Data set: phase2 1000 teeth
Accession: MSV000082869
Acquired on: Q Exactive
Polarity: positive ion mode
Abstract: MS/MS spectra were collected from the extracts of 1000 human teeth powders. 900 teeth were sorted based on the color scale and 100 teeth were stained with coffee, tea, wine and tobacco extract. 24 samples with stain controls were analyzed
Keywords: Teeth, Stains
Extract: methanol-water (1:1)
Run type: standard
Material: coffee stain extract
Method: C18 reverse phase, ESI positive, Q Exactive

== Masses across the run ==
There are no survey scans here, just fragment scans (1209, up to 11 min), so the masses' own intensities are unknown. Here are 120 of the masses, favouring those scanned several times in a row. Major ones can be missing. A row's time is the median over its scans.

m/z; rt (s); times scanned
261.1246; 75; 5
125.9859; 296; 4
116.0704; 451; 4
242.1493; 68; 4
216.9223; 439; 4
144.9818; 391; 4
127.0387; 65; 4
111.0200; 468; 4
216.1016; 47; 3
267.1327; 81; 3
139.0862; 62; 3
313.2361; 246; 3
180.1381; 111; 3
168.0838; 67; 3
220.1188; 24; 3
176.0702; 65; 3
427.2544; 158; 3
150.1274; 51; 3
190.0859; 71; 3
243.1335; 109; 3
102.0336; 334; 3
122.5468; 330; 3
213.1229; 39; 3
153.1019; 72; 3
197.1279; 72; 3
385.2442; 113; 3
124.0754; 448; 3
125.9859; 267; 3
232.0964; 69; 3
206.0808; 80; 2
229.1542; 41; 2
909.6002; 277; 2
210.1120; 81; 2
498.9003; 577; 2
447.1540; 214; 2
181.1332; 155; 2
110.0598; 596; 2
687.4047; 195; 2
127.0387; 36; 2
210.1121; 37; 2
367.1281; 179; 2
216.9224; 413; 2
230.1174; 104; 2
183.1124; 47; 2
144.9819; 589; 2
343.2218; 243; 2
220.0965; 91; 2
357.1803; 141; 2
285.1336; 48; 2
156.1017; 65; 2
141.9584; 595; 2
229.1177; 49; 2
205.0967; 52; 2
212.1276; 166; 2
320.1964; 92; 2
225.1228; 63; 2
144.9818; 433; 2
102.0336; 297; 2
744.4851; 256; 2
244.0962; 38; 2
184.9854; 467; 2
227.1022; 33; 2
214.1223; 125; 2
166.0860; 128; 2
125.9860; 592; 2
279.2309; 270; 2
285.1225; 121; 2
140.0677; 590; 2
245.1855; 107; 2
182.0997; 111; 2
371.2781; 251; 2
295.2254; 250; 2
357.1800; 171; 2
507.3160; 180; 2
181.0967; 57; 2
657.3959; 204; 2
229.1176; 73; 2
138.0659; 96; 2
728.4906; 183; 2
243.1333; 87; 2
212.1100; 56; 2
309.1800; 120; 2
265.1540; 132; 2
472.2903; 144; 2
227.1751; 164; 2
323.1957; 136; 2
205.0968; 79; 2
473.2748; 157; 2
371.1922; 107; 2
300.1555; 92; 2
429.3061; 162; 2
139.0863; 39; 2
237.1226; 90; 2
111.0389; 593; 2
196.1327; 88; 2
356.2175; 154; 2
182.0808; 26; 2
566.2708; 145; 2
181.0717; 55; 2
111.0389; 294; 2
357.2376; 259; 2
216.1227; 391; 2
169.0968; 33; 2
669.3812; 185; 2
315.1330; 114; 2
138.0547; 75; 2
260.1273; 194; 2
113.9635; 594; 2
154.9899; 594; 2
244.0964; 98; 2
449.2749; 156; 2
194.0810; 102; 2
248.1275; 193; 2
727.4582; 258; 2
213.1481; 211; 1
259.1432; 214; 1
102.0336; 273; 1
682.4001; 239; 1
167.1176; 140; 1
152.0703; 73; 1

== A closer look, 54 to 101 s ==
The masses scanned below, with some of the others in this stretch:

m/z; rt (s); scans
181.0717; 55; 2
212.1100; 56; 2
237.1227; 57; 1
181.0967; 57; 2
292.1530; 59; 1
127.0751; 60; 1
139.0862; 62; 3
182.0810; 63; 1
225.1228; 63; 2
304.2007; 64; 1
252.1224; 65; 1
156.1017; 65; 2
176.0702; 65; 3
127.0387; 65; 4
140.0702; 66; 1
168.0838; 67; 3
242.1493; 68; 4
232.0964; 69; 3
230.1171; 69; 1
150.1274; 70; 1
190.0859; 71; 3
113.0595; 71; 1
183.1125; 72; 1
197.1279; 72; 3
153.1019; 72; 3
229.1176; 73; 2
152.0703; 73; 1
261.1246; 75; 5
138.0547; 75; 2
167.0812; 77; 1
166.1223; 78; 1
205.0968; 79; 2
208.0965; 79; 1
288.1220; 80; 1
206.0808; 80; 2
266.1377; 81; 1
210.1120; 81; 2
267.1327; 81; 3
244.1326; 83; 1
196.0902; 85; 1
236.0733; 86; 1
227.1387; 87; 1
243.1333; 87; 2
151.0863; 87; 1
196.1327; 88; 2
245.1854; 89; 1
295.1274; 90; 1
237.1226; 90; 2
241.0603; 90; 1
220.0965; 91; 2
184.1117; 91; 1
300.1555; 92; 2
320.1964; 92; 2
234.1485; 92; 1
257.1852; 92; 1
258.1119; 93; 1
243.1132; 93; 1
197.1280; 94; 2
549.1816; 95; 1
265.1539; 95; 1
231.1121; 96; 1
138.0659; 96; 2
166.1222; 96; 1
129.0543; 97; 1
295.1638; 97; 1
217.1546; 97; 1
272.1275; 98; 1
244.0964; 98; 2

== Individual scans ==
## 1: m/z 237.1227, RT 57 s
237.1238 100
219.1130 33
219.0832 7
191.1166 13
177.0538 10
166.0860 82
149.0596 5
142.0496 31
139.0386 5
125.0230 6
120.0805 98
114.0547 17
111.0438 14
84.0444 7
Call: Ion C12H17N2O3+, likely [M+H]+ of C12H16N2O3; structure open.
Peak assignments: 84.0444 C4H6NO+; 111.0438 C6H7O2+; 114.0547 C5H8NO2+; 120.0805 C8H10N+; 125.0230 C6H5O3+; 139.0386 C7H7O3+; 142.0496 C6H8NO3+; 149.0596 C9H9O2+; 166.0860 C9H12NO2+; 177.0538 C10H9O3+; 191.1166 C11H15N2O+; 219.1130 C12H15N2O2+; 237.1238 precursor
Ranked candidates for C12H16N2O3 [M+H]+: Ala-phe, CC(N)C(=O)NC(Cc1ccccc1)C(=O)O (0.20); other (0.80)

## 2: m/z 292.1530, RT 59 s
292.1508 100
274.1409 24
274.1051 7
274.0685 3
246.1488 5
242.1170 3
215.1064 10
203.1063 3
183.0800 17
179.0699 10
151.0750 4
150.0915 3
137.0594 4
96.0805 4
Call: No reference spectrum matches. No formula scored well. Losses from the precursor: CH2O2 to 246.1488. Low-mass fragments fit 150.0915 C9H12NO+, 96.0805 C6H10N+.

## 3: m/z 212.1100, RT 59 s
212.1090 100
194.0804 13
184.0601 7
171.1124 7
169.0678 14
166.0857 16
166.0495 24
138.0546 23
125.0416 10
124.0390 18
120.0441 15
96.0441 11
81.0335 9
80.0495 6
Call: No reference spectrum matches. No formula scored well. Low-mass fragments fit 96.0441 C5H6NO+, 81.0335 C5H5O+, 80.0495 C5H6N+.

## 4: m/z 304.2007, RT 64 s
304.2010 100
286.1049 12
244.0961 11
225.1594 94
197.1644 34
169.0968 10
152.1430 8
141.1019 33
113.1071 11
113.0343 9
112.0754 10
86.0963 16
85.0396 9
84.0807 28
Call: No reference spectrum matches. Candidate ion formulas, none certain: C17H26N3O2+ 0.15. Low-mass fragments fit 169.0968 C8H13N2O2+, 152.1430 C10H18N+, 141.1019 C7H13N2O+, 113.1071 C6H13N2+, 113.0343 C4H5N2O2+, 112.0754 C6H10NO+, 86.0963 C5H12N+, 85.0396 C3H5N2O+, 84.0807 C5H10N+.

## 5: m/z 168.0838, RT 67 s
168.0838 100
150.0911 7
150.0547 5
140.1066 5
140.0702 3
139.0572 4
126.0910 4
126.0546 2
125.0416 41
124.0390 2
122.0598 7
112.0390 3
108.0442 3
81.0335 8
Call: Best ion formula, uncertain: C9H14NS+.
Peak assignments: 125.0416 C7H9S+; 139.0572 C8H11S+; 168.0838 precursor

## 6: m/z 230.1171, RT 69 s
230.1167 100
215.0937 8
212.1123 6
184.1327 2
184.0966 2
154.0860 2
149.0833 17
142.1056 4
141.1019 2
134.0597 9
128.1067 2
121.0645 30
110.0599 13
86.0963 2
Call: Ion formula C14H16NO2+; adduct and structure open.
Peak assignments: 110.0599 C6H8NO+; 121.0645 C8H9O+; 134.0597 C8H8NO+; 149.0833 C9H11NO+•; 154.0860 C8H12NO2+; 215.0937 C13H13NO2+•; 230.1167 precursor

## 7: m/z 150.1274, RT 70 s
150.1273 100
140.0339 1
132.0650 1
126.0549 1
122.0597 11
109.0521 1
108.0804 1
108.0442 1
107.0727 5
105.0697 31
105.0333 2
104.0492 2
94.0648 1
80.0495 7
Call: Ion formula C10H16N+; adduct and structure open. Class: Benzene and substituted derivatives.
Peak assignments: 80.0495 C5H6N+; 105.0697 C8H9+; 108.0804 C7H10N+; 150.1273 precursor

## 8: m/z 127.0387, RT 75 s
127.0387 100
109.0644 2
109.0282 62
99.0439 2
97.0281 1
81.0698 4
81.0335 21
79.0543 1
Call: Ion formula C6H7O3+; adduct and structure open.
Peak assignments: 81.0335 C5H5O+; 109.0282 C6H5O2+; 127.0387 precursor

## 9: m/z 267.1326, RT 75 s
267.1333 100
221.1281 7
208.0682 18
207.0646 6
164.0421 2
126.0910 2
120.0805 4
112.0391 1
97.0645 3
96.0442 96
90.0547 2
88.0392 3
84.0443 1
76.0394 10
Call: Ion C13H19N2O4+, likely [M+H]+ of C13H18N2O4; structure open. Class: Carboxylic acids and derivatives.
Peak assignments: 76.0394 C2H6NO2+; 96.0442 C5H6NO+; 120.0805 C8H10N+; 207.0646 C11H11O4+; 221.1281 C12H17N2O2+; 267.1333 precursor

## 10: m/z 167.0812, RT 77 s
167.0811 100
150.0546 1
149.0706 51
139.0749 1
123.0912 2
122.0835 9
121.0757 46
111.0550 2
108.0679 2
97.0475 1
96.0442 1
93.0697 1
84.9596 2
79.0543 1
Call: Ion C8H11N2O2+, likely [M+H]+ of C8H10N2O2; structure open.
Peak assignments: 121.0757 C7H9N2+; 122.0835 C7H10N2+•; 149.0706 C8H9N2O+; 167.0811 precursor

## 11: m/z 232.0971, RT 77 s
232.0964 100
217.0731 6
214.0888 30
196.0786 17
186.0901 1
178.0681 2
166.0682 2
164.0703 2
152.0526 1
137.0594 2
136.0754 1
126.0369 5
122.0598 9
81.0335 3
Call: Best ion formula, uncertain: C13H14NO3+.

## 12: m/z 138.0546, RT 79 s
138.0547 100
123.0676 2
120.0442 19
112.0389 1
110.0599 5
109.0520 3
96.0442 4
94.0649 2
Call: Ion formula C7H8NO2+; adduct and structure open.
Peak assignments: 94.0649 C6H8N+; 96.0442 C5H6NO+; 109.0520 C6H7NO+•; 110.0599 C6H8NO+; 120.0442 C7H6NO+; 138.0547 precursor

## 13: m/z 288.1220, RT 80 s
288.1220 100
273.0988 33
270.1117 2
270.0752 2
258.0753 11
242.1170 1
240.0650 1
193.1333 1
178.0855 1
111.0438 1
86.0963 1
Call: Ion C16H18NO4+, likely [M+H]+ of C16H17NO4; structure open.
Peak assignments: 258.0753 C14H12NO4+; 270.1117 C16H16NO3+; 273.0988 C15H15NO4+•; 288.1220 precursor

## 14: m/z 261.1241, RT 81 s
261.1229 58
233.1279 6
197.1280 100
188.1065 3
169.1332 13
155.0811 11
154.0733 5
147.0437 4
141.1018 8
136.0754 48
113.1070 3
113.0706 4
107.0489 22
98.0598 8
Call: Ion C14H17N2O3+, likely [M+H]+ of C14H16N2O3; structure open.

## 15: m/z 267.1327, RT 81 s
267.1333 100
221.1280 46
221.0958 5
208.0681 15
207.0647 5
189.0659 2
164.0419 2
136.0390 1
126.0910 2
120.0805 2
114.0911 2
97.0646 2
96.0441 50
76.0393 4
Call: Ion C13H19N2O4+, likely [M+H]+ of C13H18N2O4; structure open. Class: Carboxylic acids and derivatives.
Peak assignments: 76.0393 C2H6NO2+; 96.0441 C5H6NO+; 207.0647 C11H11O4+; 221.1280 C12H17N2O2+; 267.1333 precursor

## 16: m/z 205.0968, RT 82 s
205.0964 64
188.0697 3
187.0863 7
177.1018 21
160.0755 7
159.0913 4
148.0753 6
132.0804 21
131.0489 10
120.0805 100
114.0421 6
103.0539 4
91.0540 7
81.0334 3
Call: Tentatively O=C1CNC(=O)C(Cc2ccccc2)N1 or a related isomer (C11H12N2O2, [M+H]+). Class: Carboxylic acids and derivatives.
Peak assignments: 91.0540 C7H7+; 103.0539 C8H7+; 120.0805 C8H10N+; 131.0489 C9H7O+; 132.0804 C9H10N+; 148.0753 C9H10NO+; 159.0913 C10H11N2+; 160.0755 C10H10NO+; 177.1018 C10H13N2O+; 187.0863 C11H11N2O+; 205.0964 precursor

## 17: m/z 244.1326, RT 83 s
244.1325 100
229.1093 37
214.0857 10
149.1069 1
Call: Ion C15H18NO2+, likely [M+H]+ of C15H17NO2; structure open.
Peak assignments: 214.0857 C13H12NO2+; 229.1093 C14H15NO2+•; 244.1325 precursor

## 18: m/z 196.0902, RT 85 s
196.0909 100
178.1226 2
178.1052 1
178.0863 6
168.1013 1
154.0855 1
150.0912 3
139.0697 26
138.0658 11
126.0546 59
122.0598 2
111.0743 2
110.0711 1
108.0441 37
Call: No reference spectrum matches. No formula scored well.

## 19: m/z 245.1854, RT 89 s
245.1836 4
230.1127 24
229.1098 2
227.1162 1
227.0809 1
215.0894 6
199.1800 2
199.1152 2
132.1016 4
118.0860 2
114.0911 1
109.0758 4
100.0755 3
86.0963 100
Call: Ion C12H25N2O3+, likely [M+H]+ of C12H24N2O3; structure open. Class: Carboxylic acids and derivatives.
Peak assignments: 86.0963 C5H12N+; 109.0758 C6H9N2+; 245.1836 precursor

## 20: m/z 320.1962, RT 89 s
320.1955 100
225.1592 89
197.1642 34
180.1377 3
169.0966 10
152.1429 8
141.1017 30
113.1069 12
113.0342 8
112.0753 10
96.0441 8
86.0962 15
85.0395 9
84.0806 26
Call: Ion formula C17H26N3O3+; adduct and structure open.
Peak assignments: 84.0806 C5H10N+; 85.0395 C3H5N2O+; 86.0962 C5H12N+; 96.0441 C5H6NO+; 112.0753 C6H10NO+; 113.0342 C4H5N2O2+; 113.1069 C6H13N2+; 141.1017 C7H13N2O+; 152.1429 C10H18N+; 169.0966 C8H13N2O2+; 197.1642 C11H21N2O+; 225.1592 C12H21N2O2+; 320.1955 precursor

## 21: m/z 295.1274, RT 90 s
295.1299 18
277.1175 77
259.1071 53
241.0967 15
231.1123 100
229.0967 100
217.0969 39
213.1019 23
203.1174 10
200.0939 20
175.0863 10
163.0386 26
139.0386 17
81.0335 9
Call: Best ion formula, uncertain: C14H19N2O5+.
Peak assignments: 81.0335 C5H5O+; 139.0386 C7H7O3+; 163.0386 C9H7O3+; 175.0863 C10H11N2O+; 200.0939 C12H12N2O+•; 203.1174 C12H15N2O+; 213.1019 C13H13N2O+; 217.0969 C12H13N2O2+; 229.0967 C13H13N2O2+; 231.1123 C13H15N2O2+; 241.0967 C14H13N2O2+; 259.1071 C14H15N2O3+; 277.1175 C14H17N2O4+; 295.1299 precursor

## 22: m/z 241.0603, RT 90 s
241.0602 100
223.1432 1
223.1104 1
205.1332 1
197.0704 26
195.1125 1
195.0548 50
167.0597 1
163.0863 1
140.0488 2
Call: Ion C13H9N2O3+, likely [M+H]+ of C13H8N2O3; structure open.
Peak assignments: 195.0548 C12H7N2O+; 197.0704 C12H9N2O+; 241.0602 precursor

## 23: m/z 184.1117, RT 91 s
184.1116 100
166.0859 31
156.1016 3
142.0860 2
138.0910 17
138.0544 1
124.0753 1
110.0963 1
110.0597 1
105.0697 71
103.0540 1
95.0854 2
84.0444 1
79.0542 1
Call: Ion C13H14N+, likely [M]+ of C13H14N; structure open.
Peak assignments: 105.0697 C8H9+; 184.1116 precursor
Ranked candidates for C13H14N [M]+: 1-[(3-methylphenyl)methyl]pyridin-1-ium, Cc1cccc(C[n+]2ccccc2)c1 (0.18); 1-(2-phenylethyl)pyridin-1-ium, c1ccc(CC[n+]2ccccc2)cc1 (0.14); 1-[(2-methylphenyl)methyl]pyridin-1-ium, Cc1ccccc1C[n+]1ccccc1 (0.08); other (0.60)

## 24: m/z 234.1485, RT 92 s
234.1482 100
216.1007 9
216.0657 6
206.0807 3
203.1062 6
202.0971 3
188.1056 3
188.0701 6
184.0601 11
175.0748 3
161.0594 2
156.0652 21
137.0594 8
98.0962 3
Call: Best ion formula, uncertain: C14H20NO2+. This ion alone may not settle the call.

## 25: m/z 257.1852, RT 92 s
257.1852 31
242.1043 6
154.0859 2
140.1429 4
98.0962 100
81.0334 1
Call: Ion C13H25N2O3+, likely [M+H]+ of C13H24N2O3; structure open. Class: Carboxylic acids and derivatives.
Peak assignments: 98.0962 C6H12N+; 257.1852 precursor
Ranked candidates for C13H24N2O3 [M+H]+: CCC(C)C(NC(=O)C1(N)CCCCC1)C(=O)O (0.13); 3-methyl-2-(3-piperidin-1-ylpropanoylamino)butanoic acid, CC(C)C(NC(=O)CCN1CCCCC1)C(=O)O (0.07); other (0.80)

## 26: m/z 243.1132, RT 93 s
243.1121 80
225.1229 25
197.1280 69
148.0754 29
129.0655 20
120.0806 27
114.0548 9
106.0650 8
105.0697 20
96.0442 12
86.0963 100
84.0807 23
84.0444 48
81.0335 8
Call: Best ion formula, uncertain: C14H15N2O2+.

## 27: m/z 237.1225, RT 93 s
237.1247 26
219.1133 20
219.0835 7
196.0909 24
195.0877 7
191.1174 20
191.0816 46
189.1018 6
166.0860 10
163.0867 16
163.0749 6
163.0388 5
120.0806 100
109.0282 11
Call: Ion C12H17N2O3+, likely [M+H]+ of C12H16N2O3; structure open.
Peak assignments: 109.0282 C6H5O2+; 120.0806 C8H10N+; 163.0388 C9H7O3+; 163.0749 C10H11O2+; 163.0867 C9H11N2O+; 166.0860 C9H12NO2+; 189.1018 C11H13N2O+; 191.0816 C10H11N2O2+; 191.1174 C11H15N2O+; 219.1133 C12H15N2O2+; 237.1247 precursor

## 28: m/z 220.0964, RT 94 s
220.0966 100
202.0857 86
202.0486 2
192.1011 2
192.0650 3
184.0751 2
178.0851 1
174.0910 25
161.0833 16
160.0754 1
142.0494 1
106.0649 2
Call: Ion formula C12H14NO3+; adduct and structure open.
Peak assignments: 161.0833 C10H11NO+•; 174.0910 C11H12NO+; 202.0857 C12H12NO2+; 220.0966 precursor

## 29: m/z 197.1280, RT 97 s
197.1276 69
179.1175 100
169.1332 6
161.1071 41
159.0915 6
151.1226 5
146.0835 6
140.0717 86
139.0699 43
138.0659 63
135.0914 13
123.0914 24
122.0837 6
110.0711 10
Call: Ion C10H17N2O2+, likely [M+H]+ of C10H16N2O2; structure open.

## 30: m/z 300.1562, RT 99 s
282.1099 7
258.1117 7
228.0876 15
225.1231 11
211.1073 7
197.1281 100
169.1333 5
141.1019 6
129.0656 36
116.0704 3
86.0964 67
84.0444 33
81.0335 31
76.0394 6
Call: Ion C13H22N3O5+, likely [M+H]+ of C13H21N3O5; structure open.
Peak assignments: 76.0394 C2H6NO2+; 81.0335 C5H5O+; 84.0444 C4H6NO+; 86.0964 C5H12N+; 129.0656 C5H9N2O2+; 141.1019 C7H13N2O+; 169.1333 C9H17N2O+; 197.1281 C10H17N2O2+; 211.1073 C10H15N2O3+; 225.1231 C11H17N2O3+

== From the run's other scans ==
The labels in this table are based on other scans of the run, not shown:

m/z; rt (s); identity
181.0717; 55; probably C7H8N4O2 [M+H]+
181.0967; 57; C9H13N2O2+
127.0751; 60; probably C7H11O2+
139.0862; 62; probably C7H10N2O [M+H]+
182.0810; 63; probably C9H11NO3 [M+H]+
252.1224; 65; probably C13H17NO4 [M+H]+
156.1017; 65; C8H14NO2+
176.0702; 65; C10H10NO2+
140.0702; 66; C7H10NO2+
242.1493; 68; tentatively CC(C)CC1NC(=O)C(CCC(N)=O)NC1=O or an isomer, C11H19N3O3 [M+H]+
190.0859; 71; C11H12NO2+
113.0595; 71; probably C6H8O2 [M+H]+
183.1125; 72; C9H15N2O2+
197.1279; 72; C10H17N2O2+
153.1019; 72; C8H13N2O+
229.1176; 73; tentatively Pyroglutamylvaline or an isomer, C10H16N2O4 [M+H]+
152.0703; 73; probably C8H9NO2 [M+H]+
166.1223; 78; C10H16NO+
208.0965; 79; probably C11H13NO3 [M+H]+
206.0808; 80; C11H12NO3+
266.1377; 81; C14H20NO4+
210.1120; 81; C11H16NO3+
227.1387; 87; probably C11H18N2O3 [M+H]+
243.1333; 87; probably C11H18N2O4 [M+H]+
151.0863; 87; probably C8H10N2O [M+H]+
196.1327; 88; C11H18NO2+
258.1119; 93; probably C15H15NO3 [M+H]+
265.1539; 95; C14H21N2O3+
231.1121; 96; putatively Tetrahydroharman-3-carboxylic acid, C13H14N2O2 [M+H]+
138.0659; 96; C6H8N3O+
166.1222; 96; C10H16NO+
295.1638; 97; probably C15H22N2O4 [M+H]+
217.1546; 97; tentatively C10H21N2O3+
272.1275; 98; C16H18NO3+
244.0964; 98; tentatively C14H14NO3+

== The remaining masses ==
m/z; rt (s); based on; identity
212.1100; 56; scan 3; no label
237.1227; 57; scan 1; probably C12H16N2O3 [M+H]+
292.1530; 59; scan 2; no label
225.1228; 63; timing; probably [M+H-NH3]+ of the molecule that gives 242.1493 (tentatively CC(C)CC1NC(=O)C(CCC(N)=O)NC1=O or an isomer)
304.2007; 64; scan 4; no label
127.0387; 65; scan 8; C6H7O3+
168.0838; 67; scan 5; tentatively C9H14NS+
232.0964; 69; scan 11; tentatively C13H14NO3+
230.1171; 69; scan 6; C14H16NO2+
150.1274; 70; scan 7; C10H16N+
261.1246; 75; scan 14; probably C14H16N2O3 [M+H]+
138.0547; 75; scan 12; C7H8NO2+
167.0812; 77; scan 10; probably C8H10N2O2 [M+H]+
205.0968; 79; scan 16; tentatively O=C1CNC(=O)C(Cc2ccccc2)N1 or an isomer, C11H12N2O2 [M+H]+
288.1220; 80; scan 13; probably C16H17NO4 [M+H]+
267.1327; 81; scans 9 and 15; probably C13H18N2O4 [M+H]+
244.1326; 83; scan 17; probably C15H17NO2 [M+H]+
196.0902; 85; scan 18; no label
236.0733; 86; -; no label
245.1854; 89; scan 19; probably C12H24N2O3 [M+H]+
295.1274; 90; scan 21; tentatively C14H19N2O5+
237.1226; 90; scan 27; probably C12H16N2O3 [M+H]+
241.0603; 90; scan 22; probably C13H8N2O3 [M+H]+
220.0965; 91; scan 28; C12H14NO3+
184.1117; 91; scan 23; probably C13H14N [M]+
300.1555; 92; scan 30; probably C13H21N3O5 [M+H]+
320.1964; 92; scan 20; C17H26N3O3+
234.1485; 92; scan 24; tentatively C14H20NO2+
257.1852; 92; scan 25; probably C13H24N2O3 [M+H]+
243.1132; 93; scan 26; tentatively C14H15N2O2+
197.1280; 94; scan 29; probably C10H16N2O2 [M+H]+
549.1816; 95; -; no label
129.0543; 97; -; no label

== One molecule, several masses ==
- At 68 s, 2 masses probably come from one molecule, tentatively CC(C)CC1NC(=O)C(CCC(N)=O)NC1=O or an isomer (C11H19N3O3): 242.1493 [M+H]+ and 225.1228 [M+H-NH3]+.